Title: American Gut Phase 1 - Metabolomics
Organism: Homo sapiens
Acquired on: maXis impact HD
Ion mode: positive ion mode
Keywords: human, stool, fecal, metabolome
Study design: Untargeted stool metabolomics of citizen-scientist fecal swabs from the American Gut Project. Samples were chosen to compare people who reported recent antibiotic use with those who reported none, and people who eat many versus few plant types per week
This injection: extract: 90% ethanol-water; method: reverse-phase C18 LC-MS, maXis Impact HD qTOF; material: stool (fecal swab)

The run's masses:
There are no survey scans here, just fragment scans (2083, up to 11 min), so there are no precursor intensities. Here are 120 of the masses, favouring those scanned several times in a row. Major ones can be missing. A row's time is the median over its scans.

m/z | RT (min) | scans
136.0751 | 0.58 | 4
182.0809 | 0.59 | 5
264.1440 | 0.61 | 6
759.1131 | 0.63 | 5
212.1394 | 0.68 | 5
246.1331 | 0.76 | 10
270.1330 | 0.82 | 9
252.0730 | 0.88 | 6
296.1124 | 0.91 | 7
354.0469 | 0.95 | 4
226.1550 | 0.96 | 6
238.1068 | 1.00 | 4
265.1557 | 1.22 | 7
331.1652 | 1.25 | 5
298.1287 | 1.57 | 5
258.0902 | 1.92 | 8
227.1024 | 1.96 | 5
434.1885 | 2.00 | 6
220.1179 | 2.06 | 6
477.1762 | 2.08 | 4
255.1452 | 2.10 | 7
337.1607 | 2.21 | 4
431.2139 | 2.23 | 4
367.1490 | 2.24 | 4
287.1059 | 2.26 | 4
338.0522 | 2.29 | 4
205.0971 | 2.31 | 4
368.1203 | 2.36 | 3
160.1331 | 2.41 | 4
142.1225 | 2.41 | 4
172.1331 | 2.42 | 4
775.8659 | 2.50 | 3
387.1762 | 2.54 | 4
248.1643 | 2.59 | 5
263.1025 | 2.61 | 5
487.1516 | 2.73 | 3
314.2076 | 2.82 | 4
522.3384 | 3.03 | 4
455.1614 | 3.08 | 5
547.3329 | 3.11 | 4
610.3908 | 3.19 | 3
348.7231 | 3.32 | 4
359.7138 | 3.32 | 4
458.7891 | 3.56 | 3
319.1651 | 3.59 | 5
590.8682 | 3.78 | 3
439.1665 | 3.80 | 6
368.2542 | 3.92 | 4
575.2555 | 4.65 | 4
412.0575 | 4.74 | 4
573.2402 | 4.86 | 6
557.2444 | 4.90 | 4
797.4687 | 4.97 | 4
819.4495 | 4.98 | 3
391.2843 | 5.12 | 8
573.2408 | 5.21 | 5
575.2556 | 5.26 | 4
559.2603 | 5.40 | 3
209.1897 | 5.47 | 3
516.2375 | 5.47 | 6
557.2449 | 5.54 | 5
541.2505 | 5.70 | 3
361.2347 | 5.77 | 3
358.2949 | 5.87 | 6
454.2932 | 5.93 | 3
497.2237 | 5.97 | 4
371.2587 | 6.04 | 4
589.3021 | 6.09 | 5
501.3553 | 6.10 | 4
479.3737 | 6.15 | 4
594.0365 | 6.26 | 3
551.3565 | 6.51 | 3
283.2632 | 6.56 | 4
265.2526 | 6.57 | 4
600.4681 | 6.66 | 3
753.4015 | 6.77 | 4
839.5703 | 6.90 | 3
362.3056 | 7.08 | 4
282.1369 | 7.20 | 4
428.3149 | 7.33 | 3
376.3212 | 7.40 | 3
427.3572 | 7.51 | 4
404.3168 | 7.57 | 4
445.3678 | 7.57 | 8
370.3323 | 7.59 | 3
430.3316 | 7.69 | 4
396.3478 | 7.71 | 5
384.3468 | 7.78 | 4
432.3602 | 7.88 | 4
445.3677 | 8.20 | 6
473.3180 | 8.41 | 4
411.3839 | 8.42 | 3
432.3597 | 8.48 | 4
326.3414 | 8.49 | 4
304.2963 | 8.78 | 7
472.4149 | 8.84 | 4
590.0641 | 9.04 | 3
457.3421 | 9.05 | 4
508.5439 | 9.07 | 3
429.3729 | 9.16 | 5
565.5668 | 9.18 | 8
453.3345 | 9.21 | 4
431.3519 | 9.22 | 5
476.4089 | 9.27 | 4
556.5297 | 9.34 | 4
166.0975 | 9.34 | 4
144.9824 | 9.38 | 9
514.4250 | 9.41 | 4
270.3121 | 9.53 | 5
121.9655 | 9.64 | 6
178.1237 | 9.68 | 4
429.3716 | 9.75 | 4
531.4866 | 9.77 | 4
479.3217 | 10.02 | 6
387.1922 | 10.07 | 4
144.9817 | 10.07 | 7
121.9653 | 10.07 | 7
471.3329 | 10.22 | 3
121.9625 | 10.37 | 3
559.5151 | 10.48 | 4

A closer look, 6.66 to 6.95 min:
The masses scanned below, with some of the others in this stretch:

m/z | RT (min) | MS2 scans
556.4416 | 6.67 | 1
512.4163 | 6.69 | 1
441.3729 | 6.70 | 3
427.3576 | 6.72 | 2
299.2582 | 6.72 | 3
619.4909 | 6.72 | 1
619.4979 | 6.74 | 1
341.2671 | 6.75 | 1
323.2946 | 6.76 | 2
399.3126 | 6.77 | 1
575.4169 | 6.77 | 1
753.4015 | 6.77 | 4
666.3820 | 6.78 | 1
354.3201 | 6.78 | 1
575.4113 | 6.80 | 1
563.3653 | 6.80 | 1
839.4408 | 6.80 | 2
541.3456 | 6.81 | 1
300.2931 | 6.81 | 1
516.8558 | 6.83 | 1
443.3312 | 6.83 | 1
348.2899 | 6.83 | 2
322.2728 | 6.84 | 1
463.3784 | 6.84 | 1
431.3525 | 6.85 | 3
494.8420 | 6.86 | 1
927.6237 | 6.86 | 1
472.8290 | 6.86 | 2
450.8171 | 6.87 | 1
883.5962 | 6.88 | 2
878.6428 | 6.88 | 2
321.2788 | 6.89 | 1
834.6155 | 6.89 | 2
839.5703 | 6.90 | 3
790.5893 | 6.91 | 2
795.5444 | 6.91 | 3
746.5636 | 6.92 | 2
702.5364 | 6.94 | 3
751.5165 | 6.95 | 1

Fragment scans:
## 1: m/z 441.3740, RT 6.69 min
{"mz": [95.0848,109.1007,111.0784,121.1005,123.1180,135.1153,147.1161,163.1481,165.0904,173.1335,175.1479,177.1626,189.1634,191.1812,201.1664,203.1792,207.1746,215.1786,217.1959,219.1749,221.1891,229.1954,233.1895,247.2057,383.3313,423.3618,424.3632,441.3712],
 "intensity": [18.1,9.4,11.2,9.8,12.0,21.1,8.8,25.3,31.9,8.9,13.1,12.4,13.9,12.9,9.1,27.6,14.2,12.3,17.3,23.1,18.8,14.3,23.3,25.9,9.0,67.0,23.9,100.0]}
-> Ion formula C30H49O2+; adduct and structure open. Likely class: Prenol lipids.
Peak assignments:
95.0848 = C7H11+
109.1007 = C8H13+
121.1005 = C9H13+
147.1161 = C11H15+
163.1481 = C12H19+
165.0904 = C10H13O2+
175.1479 = C13H19+
177.1626 = C13H21+
189.1634 = C14H21+
203.1792 = C15H23+
207.1746 = C14H23O+
215.1786 = C16H23+
221.1891 = C15H25O+
229.1954 = C17H25+
233.1895 = C16H25O+
247.2057 = C17H27O+ loss of C13H22O
383.3313 = C27H43O+ loss of C3H6O
423.3618 = C30H47O+ loss of H2O
441.3712 = C30H49O2+ precursor

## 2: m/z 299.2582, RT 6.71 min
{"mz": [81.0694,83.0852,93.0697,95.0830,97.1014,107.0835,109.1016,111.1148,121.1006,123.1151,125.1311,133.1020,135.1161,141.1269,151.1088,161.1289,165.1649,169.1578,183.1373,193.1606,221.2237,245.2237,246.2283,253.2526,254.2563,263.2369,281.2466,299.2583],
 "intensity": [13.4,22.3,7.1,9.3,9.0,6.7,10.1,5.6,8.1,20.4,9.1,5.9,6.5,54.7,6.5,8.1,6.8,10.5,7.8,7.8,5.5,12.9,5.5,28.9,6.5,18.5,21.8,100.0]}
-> Ion formula C18H35O3+; adduct and structure open.
Peak assignments:
81.0694 = C6H9+
83.0852 = C6H11+
93.0697 = C7H9+
97.1014 = C7H13+
109.1016 = C8H13+ loss of C10H22O3
121.1006 = C9H13+
135.1161 = C10H15+
141.1269 = C9H17O+ loss of C9H18O2
169.1578 = C11H21O+ loss of C7H14O2
183.1373 = C11H19O2+ loss of C7H16O
253.2526 = C17H33O+ loss of CH2O2
263.2369 = C18H31O+ loss of 2 H2O
281.2466 = C18H33O2+ loss of H2O
299.2583 = C18H35O3+ precursor

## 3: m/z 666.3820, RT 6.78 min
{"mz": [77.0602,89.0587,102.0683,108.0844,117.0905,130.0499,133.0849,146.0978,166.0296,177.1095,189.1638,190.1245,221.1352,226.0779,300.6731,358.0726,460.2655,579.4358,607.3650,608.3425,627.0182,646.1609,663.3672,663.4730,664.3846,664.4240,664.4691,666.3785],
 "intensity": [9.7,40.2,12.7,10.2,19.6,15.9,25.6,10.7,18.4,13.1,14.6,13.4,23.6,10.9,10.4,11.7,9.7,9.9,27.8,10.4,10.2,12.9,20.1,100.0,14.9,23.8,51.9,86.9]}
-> Fragments with one fitting formula: 130.0499 C5H8NO3+, 117.0905 C6H13O2+, 77.0602 C3H9O2+. Formula: undetermined. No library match.

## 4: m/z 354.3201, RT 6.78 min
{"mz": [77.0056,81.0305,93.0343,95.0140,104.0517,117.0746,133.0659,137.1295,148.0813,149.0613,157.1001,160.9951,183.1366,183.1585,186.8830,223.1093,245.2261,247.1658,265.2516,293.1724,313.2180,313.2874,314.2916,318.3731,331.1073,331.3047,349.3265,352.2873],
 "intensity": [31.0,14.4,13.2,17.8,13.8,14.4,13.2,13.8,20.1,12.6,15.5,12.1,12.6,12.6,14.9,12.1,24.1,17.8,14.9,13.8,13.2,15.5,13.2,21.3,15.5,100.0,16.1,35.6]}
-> Formula: undetermined. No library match.

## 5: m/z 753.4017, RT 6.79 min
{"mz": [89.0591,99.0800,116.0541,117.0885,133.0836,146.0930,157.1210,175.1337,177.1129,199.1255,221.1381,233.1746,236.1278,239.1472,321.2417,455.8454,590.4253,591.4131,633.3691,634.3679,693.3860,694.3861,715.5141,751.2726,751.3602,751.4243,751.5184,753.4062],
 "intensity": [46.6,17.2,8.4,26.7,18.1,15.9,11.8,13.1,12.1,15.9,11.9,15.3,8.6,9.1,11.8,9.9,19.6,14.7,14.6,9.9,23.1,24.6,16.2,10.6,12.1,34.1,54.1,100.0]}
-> Fragments with one fitting formula: 99.0800 C6H11O+, 89.0591 C4H9O2+. Often a marker: 89.0591 (polyethylene glycol unit); isomers are possible. Formula: undetermined. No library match.

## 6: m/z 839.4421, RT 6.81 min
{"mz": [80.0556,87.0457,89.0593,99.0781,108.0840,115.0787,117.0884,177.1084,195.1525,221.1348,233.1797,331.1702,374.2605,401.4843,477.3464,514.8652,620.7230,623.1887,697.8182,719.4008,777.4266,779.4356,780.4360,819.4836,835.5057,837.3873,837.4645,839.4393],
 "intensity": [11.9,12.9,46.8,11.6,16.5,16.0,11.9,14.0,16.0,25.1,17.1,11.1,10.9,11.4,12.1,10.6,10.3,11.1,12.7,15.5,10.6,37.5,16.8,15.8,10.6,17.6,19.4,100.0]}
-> Best ion formula, uncertain: C41H68NaO16+. This scan alone may not settle the call.

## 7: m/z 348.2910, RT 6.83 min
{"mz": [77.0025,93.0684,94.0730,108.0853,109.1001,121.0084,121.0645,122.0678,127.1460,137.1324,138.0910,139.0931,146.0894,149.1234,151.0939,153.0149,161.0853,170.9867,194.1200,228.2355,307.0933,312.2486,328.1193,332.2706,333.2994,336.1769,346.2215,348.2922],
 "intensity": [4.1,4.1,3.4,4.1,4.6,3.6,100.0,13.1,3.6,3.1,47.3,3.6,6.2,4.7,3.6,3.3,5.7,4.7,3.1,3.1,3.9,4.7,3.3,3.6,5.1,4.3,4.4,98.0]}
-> Fragments with one fitting formula: 138.0910 C8H12NO+, 121.0645 C8H9O+. Formula candidates: C22H38NO2+ 0.23. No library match.

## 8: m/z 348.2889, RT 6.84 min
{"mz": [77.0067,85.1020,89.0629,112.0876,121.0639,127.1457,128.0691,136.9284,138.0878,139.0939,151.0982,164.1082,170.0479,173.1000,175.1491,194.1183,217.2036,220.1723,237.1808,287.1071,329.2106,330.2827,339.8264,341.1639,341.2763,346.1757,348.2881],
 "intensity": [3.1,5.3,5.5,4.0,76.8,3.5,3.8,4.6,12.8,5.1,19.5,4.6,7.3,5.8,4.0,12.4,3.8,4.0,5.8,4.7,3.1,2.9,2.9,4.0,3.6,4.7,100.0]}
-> Ion formula C22H38NO2+; adduct and structure open.
Peak assignments:
121.0639 = C8H9O+
151.0982 = C9H13NO+•
348.2881 = C22H38NO2+ precursor

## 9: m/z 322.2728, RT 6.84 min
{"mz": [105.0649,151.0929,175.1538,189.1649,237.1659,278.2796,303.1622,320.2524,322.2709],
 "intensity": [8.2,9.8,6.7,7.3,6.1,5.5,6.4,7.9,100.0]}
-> Best ion formula, uncertain: C18H37NNaO2+. This ion alone may not settle the call.

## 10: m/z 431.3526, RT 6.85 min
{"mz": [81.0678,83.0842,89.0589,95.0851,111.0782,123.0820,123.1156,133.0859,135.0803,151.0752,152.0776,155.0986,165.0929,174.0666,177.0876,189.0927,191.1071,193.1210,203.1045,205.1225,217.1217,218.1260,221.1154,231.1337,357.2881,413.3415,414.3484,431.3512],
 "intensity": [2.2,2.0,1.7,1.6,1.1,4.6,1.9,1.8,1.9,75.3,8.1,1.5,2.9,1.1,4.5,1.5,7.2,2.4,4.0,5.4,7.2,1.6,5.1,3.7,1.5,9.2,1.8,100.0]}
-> C28H47O3+; most likely C28H46O3 as [M+H]+. No structure assigned. Likely class: Prenol lipids.
Peak assignments:
151.0752 = C9H11O2+
191.1071 = C12H15O2+
205.1225 = C13H17O2+
217.1217 = C14H17O2+
413.3415 = C28H45O2+ loss of H2O
431.3512 = C28H47O3+ precursor
Chance of each structure for C28H46O3 [M+H]+:
Cc1c(O)cc2c(c1C)OC(C)(C(=O)CCC(C)CCCC(C)CCCC(C)C)CC2 (in silico), p=8%
Cc1c(O)cc2c(c1C)OC(C)(CCCC(C)CCCC(C)CCCC(C)C)CC2=O, p=4%
none of these, p=88%

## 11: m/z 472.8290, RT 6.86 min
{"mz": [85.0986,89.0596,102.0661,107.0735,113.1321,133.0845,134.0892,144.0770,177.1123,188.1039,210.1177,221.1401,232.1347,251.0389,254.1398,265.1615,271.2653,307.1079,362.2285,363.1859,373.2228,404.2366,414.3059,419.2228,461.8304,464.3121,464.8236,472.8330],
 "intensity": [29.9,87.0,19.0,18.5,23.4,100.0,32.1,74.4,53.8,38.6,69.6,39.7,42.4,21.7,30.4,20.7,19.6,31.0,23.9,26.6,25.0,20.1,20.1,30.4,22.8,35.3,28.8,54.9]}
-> Fragments with one fitting formula: 113.1321 C8H17+, 102.0661 C3H8N3O+, 89.0596 C4H9O2+. Often a marker: 89.0596 (polyethylene glycol unit); isomers are possible. Formula: undetermined. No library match.

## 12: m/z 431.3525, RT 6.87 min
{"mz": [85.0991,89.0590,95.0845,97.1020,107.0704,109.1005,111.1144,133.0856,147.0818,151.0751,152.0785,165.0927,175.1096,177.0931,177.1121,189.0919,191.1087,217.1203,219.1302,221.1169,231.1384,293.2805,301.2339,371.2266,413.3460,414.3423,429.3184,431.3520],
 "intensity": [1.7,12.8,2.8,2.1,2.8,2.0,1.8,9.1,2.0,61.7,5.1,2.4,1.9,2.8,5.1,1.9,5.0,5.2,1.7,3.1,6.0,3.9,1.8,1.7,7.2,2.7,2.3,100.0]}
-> C28H47O3+; most likely C28H46O3 as [M+H]+. No structure assigned. Likely class: Prenol lipids.
Peak assignments:
95.0845 = C7H11+
107.0704 = C4H11O3+
151.0751 = C9H11O2+
221.1169 = C13H17O3+
231.1384 = C15H19O2+
431.3520 = C28H47O3+ precursor
Chance of each structure for C28H46O3 [M+H]+:
Cc1c(O)cc2c(c1C)OC(C)(C(=O)CCC(C)CCCC(C)CCCC(C)C)CC2 (in silico), p=8%
Cc1c(O)cc2c(c1C)OC(C)(CCCC(C)CCCC(C)CCCC(C)C)CC2=O, p=4%
none of these, p=88%

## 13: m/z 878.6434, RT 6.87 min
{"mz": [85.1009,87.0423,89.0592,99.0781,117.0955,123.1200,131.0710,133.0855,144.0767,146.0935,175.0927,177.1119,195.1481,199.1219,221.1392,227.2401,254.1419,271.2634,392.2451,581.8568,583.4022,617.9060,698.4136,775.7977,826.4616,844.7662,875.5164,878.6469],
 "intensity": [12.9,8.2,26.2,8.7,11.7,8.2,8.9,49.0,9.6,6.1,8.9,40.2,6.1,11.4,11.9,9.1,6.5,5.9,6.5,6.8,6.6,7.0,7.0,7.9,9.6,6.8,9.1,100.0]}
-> Fragments with one fitting formula: 89.0592 C4H9O2+, 85.1009 C6H13+. Often a marker: 89.0592 (polyethylene glycol unit); isomers are possible. Formula: undetermined. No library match.

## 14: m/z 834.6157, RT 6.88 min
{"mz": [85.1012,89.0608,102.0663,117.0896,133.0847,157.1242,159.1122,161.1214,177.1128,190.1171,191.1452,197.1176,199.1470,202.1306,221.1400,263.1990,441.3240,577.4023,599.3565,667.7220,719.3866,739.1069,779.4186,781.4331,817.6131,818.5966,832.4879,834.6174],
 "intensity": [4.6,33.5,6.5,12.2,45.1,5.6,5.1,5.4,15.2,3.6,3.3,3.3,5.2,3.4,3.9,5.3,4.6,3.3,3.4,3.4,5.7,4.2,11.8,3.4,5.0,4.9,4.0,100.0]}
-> Best ion formula, uncertain: C41H88NO15+. This scan alone may not settle the call.

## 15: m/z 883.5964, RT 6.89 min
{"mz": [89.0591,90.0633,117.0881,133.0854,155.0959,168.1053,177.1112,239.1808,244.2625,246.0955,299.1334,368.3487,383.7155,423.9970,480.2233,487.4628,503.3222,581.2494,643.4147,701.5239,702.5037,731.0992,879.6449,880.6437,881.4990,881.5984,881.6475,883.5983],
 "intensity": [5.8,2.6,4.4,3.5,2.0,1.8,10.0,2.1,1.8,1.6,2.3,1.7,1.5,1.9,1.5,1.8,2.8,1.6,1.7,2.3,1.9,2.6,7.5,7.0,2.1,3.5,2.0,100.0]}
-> Best ion formula, uncertain: C43H88NaO16+. This ion alone may not settle the call.

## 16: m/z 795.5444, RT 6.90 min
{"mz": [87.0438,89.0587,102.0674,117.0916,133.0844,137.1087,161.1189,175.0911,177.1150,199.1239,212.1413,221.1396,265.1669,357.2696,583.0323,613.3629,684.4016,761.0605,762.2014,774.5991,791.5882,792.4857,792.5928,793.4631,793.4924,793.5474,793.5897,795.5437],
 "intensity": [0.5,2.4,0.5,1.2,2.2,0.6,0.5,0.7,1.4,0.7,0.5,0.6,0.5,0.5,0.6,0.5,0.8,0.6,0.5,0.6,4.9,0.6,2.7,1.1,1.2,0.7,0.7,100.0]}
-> Best ion formula, uncertain: C39H80NaO14+. This ion alone may not settle the call.

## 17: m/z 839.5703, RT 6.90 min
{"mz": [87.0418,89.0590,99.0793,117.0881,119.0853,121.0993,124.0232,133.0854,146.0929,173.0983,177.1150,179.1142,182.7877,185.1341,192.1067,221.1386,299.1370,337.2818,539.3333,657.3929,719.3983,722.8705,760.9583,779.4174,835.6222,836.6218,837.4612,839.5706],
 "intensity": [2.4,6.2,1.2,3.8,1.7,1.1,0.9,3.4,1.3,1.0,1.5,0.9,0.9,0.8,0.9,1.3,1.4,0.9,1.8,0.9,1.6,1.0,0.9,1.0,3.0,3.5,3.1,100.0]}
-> Best ion formula, uncertain: C41H84NaO15+. This ion alone may not settle the call.

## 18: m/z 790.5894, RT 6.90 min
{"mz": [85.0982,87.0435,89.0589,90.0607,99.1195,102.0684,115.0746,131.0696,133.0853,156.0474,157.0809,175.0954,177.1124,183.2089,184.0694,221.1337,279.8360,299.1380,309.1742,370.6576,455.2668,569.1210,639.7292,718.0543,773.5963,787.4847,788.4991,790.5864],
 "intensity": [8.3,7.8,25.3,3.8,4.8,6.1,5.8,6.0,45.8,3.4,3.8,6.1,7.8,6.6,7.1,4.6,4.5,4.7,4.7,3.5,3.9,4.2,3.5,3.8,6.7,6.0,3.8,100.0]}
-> Best ion formula, uncertain: C39H84NO14+.
Peak assignments:
87.0435 = C4H7O2+
89.0589 = C4H9O2+
115.0746 = C6H11O2+
131.0696 = C6H11O3+
175.0954 = C8H15O4+
790.5864 = C39H84NO14+ precursor
Chance of each structure for C39H80O14 [M+NH4]+:
CCCCCCCCCCCCCOCCOCCOCCOCCOCCOCCOCCOCCOCCOCCOCCOCCOCCO, p=16%
none of these, p=84%

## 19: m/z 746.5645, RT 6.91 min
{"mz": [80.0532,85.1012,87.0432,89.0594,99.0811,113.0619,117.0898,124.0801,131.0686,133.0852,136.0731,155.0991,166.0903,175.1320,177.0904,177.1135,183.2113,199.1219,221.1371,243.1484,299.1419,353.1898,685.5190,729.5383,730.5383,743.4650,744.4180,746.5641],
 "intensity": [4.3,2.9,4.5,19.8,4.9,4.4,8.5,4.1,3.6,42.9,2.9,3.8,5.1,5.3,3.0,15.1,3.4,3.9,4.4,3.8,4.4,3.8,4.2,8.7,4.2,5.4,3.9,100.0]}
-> Ion formula C37H80NO13+; adduct and structure open. Likely class: Organooxygen compounds. This scan alone may not settle the call.
Peak assignments:
85.1012 = C6H13+
87.0432 = C4H7O2+
89.0594 = C4H9O2+
99.0811 = C6H11O+
117.0898 = C6H13O2+
175.1320 = C9H19O3+
177.0904 = C11H13O2+
183.2113 = C13H27+
221.1371 = C10H21O5+
746.5641 = C37H80NO13+ precursor

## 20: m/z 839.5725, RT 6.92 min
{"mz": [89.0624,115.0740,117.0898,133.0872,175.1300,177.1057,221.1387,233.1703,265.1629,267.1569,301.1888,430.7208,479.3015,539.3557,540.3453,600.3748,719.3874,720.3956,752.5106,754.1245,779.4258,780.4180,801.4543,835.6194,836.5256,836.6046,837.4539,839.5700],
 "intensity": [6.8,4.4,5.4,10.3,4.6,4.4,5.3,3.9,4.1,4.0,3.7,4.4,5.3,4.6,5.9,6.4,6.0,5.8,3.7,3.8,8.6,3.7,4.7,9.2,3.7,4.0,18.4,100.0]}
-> Best ion formula, uncertain: C41H84NaO15+. This ion alone may not settle the call.

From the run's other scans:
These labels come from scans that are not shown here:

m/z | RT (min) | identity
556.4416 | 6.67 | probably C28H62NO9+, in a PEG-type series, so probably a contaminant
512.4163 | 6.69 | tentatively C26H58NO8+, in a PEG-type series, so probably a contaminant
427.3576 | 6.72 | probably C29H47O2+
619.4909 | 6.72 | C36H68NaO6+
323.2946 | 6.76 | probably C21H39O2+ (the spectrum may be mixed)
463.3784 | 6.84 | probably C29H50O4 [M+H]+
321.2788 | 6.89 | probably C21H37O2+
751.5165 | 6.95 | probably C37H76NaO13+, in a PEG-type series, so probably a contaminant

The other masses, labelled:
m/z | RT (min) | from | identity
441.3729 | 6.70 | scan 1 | C30H49O2+
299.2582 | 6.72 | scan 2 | C18H35O3+
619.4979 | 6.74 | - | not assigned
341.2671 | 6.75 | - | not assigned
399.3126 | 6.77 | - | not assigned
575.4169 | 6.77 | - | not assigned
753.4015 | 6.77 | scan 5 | not assigned
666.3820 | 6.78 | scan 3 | not assigned
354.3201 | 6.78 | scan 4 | not assigned
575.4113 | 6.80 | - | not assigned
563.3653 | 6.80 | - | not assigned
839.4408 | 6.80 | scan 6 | tentatively C41H68NaO16+
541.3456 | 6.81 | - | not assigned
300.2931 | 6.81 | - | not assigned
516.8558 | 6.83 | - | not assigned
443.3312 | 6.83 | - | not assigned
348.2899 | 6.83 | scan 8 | C22H38NO2+
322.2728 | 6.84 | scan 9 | tentatively C18H37NNaO2+
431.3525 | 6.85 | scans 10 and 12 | probably C28H46O3 [M+H]+
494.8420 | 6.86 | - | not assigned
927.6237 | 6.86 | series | probably a PEG-type polymer or detergent, one of a series 44.026 Da apart in neutral mass
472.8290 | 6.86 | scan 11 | not assigned
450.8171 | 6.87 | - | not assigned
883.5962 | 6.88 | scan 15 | tentatively C43H88NaO16+, in a PEG-type series, so probably a contaminant
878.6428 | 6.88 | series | probably a PEG-type polymer or detergent, one of a series 44.026 Da apart in neutral mass
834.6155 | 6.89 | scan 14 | tentatively C41H88NO15+, in a PEG-type series, so probably a contaminant
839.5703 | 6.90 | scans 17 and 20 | tentatively C41H84NaO15+, in a PEG-type series, so probably a contaminant
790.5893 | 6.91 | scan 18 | tentatively C39H84NO14+, in a PEG-type series, so probably a contaminant
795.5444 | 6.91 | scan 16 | tentatively C39H80NaO14+, in a PEG-type series, so probably a contaminant
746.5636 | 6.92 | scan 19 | probably C37H80NO13+, in a PEG-type series, so probably a contaminant
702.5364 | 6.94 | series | probably a PEG-type polymer or detergent, one of a series 44.026 Da apart in neutral mass